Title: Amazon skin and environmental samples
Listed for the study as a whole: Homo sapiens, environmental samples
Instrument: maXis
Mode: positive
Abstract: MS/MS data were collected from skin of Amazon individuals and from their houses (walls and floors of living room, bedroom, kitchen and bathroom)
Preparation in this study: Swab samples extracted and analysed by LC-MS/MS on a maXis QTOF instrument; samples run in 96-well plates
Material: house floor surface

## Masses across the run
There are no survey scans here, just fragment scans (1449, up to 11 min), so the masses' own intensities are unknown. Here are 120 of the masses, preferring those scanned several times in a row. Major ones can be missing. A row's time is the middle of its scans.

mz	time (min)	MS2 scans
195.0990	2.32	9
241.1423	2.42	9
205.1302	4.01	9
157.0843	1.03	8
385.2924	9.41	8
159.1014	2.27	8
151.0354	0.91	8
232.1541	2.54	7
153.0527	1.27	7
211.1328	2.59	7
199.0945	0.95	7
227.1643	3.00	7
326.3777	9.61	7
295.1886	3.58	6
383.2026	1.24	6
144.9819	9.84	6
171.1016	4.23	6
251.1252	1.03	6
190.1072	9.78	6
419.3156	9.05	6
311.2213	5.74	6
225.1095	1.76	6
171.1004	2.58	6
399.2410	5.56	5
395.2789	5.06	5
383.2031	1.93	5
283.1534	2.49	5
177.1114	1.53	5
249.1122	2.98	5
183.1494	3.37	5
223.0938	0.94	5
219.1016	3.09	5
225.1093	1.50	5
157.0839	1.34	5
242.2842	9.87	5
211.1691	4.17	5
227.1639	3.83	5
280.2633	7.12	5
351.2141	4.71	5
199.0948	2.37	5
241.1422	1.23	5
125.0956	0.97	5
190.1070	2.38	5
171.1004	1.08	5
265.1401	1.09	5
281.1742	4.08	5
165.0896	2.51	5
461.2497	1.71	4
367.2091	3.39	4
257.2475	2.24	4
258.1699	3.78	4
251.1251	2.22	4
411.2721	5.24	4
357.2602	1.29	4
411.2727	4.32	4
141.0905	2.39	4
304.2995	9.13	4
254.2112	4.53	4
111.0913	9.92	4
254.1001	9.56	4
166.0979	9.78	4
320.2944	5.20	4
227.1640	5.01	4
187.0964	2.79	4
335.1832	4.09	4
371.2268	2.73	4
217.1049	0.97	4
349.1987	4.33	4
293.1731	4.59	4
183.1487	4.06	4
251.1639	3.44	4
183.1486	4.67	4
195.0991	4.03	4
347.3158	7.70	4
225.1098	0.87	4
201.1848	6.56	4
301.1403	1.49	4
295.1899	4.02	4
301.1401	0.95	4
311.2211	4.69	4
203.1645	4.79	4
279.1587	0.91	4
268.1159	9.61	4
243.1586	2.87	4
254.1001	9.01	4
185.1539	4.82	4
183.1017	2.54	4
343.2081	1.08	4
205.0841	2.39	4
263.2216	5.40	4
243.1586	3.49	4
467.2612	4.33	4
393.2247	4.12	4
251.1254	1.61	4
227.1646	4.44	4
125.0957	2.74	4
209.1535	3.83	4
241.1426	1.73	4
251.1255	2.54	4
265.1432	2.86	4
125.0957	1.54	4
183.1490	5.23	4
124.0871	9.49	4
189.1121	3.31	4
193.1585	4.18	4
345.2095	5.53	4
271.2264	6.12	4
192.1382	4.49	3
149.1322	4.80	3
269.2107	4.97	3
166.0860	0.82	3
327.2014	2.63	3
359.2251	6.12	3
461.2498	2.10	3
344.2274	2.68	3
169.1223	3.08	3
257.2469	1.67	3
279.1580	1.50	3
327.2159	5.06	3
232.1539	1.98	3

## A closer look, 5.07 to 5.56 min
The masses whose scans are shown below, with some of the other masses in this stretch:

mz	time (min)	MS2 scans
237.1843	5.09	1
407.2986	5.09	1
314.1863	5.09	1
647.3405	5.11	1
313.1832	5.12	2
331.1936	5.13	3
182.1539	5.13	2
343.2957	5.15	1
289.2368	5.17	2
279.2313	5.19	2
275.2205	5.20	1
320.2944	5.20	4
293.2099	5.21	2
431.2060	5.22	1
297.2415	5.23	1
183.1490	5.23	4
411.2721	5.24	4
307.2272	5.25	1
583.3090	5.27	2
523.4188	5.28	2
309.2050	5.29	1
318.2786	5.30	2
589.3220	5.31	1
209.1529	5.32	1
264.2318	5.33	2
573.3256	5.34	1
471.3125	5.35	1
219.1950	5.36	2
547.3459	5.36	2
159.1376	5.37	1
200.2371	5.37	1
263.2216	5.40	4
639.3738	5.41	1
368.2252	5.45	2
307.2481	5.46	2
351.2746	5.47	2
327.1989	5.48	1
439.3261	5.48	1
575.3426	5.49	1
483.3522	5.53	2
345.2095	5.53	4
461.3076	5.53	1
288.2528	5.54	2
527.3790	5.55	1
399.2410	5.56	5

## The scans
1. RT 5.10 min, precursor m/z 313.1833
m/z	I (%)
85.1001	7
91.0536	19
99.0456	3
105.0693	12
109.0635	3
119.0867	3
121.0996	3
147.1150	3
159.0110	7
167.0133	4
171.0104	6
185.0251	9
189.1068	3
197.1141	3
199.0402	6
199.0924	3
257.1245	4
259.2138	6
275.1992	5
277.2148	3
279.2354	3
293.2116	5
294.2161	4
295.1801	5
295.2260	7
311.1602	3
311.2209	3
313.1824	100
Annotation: Tentative composition C17H29O3S+.

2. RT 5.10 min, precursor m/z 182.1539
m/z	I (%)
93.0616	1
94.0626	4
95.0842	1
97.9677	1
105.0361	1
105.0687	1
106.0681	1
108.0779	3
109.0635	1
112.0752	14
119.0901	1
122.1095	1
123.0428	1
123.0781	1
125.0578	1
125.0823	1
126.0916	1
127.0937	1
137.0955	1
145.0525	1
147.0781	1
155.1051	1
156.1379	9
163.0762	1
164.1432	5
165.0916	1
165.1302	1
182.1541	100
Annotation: C11H20NO+; most likely C11H19NO as [M+H]+. No structure assigned. Confidence 0.95.
Peaks: m/z 112.0752 C6H10NO+ loss of C5H10; m/z 126.0916 C7H12NO+ loss of C4H8; m/z 137.0955 C9H13O+ loss of C2H7N; m/z 156.1379 C9H18NO+ loss of C2H2; m/z 164.1432 C11H18N+ loss of H2O; m/z 182.1541 precursor

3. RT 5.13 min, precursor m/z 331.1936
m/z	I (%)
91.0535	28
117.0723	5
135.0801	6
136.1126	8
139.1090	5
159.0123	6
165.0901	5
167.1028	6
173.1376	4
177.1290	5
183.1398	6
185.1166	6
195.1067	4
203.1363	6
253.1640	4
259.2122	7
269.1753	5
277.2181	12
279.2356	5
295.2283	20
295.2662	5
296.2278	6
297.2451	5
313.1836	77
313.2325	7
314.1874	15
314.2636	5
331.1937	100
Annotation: Neutral losses: H2O to 313.1836. Fragments with one fitting formula: 136.1126 C9H14N+, 91.0535 C7H7+. No confident formula. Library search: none.

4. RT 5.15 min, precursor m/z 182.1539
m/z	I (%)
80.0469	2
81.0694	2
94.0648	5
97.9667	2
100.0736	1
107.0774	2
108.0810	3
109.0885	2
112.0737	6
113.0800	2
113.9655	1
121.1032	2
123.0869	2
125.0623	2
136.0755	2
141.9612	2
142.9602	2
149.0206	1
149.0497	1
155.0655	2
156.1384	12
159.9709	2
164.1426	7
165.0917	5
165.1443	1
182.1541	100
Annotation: C11H20NO+; most likely C11H19NO as [M+H]+. No structure assigned.

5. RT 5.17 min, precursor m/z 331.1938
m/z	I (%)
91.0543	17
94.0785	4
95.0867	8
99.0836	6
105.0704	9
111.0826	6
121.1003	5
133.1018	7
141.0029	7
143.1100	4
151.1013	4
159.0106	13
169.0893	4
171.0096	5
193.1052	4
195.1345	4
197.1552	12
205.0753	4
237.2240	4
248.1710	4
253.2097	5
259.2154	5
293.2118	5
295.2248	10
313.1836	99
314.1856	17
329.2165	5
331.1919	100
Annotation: Neutral losses: H2O to 313.1836. Fragments with one fitting formula: 133.1018 C10H13+, 105.0704 C8H9+, 91.0543 C7H7+. No confident formula. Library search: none.

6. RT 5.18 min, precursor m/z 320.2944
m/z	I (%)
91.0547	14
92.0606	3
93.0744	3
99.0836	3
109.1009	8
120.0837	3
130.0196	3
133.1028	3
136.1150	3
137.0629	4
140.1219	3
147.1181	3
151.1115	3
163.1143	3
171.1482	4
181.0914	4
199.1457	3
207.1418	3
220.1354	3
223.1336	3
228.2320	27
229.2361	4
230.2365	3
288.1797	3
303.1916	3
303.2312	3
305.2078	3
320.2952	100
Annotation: Tentative composition C21H38NO+.

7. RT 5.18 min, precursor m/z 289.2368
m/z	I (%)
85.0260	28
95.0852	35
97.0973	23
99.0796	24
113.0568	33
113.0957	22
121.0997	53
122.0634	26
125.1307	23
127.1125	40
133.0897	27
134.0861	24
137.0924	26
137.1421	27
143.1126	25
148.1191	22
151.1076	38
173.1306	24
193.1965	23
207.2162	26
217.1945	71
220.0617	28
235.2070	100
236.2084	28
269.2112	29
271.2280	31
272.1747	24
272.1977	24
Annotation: Tentative composition C16H33O4+. Some main peaks are unassigned, so the spectrum may be mixed.

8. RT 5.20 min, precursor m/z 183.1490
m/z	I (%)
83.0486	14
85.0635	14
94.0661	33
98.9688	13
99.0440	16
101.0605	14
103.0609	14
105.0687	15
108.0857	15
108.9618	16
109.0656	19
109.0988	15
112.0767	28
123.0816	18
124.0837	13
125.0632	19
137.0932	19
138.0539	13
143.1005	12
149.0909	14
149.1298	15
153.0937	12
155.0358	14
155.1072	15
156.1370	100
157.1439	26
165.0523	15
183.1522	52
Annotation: Tentative composition C10H19N2O+. This scan alone may not settle the call.

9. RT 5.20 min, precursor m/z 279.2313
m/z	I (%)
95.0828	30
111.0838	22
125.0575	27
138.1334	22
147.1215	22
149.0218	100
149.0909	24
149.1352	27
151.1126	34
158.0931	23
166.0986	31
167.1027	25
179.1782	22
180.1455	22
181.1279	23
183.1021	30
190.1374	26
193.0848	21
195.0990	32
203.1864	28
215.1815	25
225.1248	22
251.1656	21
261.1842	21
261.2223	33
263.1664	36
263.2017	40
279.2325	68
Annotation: Tentative composition C18H31O2+. Some main peaks are unassigned, so the spectrum may be mixed.

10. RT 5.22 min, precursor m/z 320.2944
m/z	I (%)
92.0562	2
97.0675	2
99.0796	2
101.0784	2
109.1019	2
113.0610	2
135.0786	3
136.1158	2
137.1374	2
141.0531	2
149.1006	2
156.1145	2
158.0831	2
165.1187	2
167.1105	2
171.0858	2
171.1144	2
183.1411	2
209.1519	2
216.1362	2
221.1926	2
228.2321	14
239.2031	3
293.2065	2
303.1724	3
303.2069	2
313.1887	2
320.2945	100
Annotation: Tentative composition C21H38NO+. This scan alone may not settle the call.

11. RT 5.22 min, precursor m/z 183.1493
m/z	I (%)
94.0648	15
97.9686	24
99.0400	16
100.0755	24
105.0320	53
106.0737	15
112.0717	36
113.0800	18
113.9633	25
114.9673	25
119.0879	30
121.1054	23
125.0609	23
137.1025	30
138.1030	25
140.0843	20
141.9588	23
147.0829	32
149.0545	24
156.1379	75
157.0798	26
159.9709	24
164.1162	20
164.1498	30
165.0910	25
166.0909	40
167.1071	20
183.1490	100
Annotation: Tentative composition C10H19N2O+. Some main peaks are unassigned, so the spectrum may be mixed.

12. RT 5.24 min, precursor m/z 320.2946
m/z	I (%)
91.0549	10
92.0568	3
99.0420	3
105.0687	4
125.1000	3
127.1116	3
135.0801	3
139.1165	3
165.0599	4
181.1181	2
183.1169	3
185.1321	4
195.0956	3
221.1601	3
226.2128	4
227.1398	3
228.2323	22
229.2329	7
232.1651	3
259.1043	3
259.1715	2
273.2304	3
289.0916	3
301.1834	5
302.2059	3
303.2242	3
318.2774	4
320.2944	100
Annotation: Tentative composition C21H38NO+.

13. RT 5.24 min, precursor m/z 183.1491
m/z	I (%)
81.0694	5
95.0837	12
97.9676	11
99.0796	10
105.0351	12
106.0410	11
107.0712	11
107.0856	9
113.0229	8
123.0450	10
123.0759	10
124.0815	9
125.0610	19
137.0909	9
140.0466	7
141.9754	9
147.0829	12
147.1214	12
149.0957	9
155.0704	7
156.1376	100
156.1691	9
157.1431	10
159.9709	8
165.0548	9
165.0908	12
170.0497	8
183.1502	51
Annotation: Tentative composition C10H19N2O+.

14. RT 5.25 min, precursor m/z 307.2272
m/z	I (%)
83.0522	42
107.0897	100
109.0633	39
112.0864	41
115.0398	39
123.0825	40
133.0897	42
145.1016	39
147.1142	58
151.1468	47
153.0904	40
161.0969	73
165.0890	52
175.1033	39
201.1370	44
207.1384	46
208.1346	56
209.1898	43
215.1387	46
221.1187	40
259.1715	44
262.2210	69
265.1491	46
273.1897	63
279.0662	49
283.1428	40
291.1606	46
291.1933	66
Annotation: Tentative composition C19H31O3+. Some main peaks are unassigned, so the spectrum may be mixed.

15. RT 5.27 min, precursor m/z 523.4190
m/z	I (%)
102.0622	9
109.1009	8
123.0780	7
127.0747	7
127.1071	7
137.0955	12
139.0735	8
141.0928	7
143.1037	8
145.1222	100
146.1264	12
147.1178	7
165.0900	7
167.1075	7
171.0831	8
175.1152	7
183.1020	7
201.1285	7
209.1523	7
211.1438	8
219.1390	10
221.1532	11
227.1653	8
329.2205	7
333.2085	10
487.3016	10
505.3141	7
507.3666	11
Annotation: Fragments with one fitting formula: 167.1075 C10H15O2+, 147.1178 C11H15+, 109.1009 C8H13+. No confident formula. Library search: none.

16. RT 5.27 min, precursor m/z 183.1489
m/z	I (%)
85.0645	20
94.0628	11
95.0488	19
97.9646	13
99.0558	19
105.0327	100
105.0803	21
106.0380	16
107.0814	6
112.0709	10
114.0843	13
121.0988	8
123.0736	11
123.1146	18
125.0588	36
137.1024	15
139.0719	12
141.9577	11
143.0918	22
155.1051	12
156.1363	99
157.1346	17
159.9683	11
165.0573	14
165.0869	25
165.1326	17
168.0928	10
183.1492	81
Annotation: Tentative composition C10H19N2O+. This scan alone may not settle the call.

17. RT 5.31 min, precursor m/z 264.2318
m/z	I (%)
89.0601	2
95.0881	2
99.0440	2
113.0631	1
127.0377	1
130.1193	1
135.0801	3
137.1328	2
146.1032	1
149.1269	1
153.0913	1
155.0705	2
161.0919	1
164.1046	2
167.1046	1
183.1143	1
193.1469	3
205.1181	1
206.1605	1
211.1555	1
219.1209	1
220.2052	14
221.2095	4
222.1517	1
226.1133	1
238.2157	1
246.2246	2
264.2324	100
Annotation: Tentative composition C17H30NO+. Confidence 0.71.
Peaks: m/z 135.0801 C9H11O+; m/z 137.1328 C10H17+; m/z 193.1469 C12H19NO+•; m/z 220.2052 C15H26N+ loss of C2H4O; m/z 238.2157 C15H28NO+ loss of C2H2; m/z 264.2324 precursor

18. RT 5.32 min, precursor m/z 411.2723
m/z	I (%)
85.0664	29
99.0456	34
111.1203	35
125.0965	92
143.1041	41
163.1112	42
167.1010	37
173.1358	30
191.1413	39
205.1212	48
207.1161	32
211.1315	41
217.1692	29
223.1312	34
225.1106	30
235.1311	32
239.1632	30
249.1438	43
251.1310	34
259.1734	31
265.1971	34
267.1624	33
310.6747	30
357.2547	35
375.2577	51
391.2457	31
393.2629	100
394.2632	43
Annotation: Neutral losses: H2O to 393.2629. Fragments with one fitting formula: 125.0965 C8H13O+. No confident formula. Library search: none.

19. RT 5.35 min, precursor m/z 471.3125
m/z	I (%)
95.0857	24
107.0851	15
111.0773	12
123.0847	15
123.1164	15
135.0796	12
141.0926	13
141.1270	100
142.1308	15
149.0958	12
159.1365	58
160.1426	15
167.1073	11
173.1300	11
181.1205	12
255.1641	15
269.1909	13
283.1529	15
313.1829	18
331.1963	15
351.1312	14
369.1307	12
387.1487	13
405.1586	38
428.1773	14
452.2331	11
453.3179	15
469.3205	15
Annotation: Fragments with one fitting formula: 123.1164 C9H15+, 107.0851 C8H11+, 95.0857 C7H11+. No confident formula. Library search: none.

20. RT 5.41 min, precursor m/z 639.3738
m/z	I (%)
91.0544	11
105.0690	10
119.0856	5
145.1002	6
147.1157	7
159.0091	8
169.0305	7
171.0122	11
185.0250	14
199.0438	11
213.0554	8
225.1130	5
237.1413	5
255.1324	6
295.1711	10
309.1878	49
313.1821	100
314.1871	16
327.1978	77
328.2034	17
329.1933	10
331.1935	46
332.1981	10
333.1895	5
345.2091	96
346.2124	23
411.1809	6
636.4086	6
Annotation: Fragments with one fitting formula: 119.0856 C9H11+, 91.0544 C7H7+. No confident formula. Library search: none.

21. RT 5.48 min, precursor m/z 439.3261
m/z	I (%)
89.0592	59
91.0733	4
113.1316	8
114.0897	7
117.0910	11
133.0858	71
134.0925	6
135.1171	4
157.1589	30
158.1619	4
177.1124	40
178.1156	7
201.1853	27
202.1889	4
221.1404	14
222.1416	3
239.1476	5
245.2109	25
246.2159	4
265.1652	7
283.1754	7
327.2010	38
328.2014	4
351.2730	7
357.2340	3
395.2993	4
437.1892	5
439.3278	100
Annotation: C22H47O8+; most likely C22H46O8 as [M+H]+. No structure assigned. Confidence 0.98.
Structure candidates for C22H46O8 [M+H]+, most likely first: CCCCCCCCOCCOCCOCCOCCOCCOCCOCCO: 27%; not listed: 73%
Peaks: m/z 89.0592 C4H9O2+; m/z 113.1316 C8H17+; m/z 117.0910 C6H13O2+; m/z 133.0858 C6H13O3+; m/z 135.1171 C10H15+; m/z 157.1589 C10H21O+; m/z 177.1124 C8H17O4+; m/z 201.1853 C12H25O2+; m/z 239.1476 C10H23O6+; m/z 245.2109 C14H29O3+; m/z 265.1652 C12H25O6+; m/z 283.1754 C12H27O7+; m/z 327.2010 C14H31O8+; m/z 351.2730 C18H39O6+ loss of C4H8O2; m/z 395.2993 C20H43O7+ loss of C2H4O; m/z 439.3278 precursor

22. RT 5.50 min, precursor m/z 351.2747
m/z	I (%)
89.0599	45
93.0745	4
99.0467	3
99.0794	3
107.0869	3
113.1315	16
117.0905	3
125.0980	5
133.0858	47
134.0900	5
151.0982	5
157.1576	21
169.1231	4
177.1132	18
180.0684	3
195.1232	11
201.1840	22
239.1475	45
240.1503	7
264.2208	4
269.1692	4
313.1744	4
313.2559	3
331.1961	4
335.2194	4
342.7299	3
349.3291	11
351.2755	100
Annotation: C18H39O6+; most likely C18H38O6 as [M+H]+. No structure assigned. Confidence 0.95.
Structure candidates for C18H38O6 [M+H]+, most likely first: 3,6,9,12,15-Pentaoxatricosan-1-ol, CCCCCCCCOCCOCCOCCOCCOCCO: 27%; not listed: 73%
Peaks: m/z 89.0599 C4H9O2+; m/z 113.1315 C8H17+; m/z 117.0905 C6H13O2+; m/z 133.0858 C6H13O3+; m/z 169.1231 C10H17O2+; m/z 177.1132 C8H17O4+; m/z 195.1232 C8H19O5+; m/z 201.1840 C12H25O2+; m/z 239.1475 C10H23O6+; m/z 351.2755 precursor

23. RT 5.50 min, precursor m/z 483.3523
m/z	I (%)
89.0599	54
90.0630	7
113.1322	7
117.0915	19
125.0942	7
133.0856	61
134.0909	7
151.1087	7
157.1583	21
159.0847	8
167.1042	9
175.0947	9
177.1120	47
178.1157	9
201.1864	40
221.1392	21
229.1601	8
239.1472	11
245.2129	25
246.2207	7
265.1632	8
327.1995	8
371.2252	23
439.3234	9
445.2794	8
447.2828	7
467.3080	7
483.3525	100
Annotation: C24H51O9+; most likely C24H50O9 as [M+H]+. No structure assigned. Confidence 0.96. Likely class: Organooxygen compounds.
Structure candidates for C24H50O9 [M+H]+, most likely first: CCCCCCCCOCCOCCOCCOCCOCCOCCOCCOCCO: 27%; not listed: 73%
Peaks: m/z 89.0599 C4H9O2+; m/z 113.1322 C8H17+; m/z 117.0915 C6H13O2+; m/z 133.0856 C6H13O3+; m/z 157.1583 C10H21O+; m/z 177.1120 C8H17O4+; m/z 221.1392 C10H21O5+; m/z 229.1601 C16H21O+; m/z 265.1632 C12H25O6+; m/z 327.1995 C14H31O8+; m/z 371.2252 C16H35O9+; m/z 483.3525 precursor

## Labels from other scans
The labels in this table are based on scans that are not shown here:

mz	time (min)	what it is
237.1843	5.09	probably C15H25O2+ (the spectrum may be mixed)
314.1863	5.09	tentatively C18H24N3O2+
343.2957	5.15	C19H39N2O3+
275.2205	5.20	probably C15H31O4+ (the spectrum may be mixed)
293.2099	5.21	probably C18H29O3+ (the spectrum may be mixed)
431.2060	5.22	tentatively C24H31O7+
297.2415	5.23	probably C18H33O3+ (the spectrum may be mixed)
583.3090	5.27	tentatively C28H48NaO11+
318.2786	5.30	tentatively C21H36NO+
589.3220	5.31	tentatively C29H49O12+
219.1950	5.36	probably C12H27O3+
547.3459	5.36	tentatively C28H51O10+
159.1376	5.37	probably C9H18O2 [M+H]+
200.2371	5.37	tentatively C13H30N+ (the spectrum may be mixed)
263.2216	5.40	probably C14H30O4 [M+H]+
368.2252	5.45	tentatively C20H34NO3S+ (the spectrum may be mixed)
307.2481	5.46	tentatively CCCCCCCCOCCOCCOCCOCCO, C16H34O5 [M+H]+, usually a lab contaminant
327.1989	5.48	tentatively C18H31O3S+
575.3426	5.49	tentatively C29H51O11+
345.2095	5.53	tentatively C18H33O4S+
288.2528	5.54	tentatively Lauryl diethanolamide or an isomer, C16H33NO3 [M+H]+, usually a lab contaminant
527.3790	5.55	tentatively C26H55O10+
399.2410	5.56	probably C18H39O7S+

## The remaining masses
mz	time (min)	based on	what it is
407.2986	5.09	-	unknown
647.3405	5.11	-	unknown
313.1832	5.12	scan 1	tentatively C17H29O3S+
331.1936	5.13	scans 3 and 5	unknown
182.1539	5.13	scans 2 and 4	probably C11H19NO [M+H]+
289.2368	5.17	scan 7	tentatively C16H33O4+ (the spectrum may be mixed)
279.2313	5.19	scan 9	tentatively C18H31O2+ (the spectrum may be mixed)
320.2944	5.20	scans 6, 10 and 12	tentatively C21H38NO+
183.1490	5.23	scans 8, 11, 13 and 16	tentatively C10H19N2O+
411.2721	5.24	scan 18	unknown
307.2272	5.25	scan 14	tentatively C19H31O3+ (the spectrum may be mixed)
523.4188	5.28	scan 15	unknown
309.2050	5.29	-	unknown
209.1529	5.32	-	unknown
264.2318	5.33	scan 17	tentatively C17H30NO+
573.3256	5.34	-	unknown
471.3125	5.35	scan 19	unknown
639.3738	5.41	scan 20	unknown
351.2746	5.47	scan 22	probably C18H38O6 [M+H]+
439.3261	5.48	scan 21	probably C22H46O8 [M+H]+
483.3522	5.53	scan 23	probably C24H50O9 [M+H]+
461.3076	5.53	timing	probably [M+Na]+ of the molecule that gives 439.3261 (C22H46O8)

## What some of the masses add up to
- At 5.48 min, 2 masses probably come from one molecule, C22H46O8: 439.3261 [M+H]+ and 461.3076 [M+Na]+.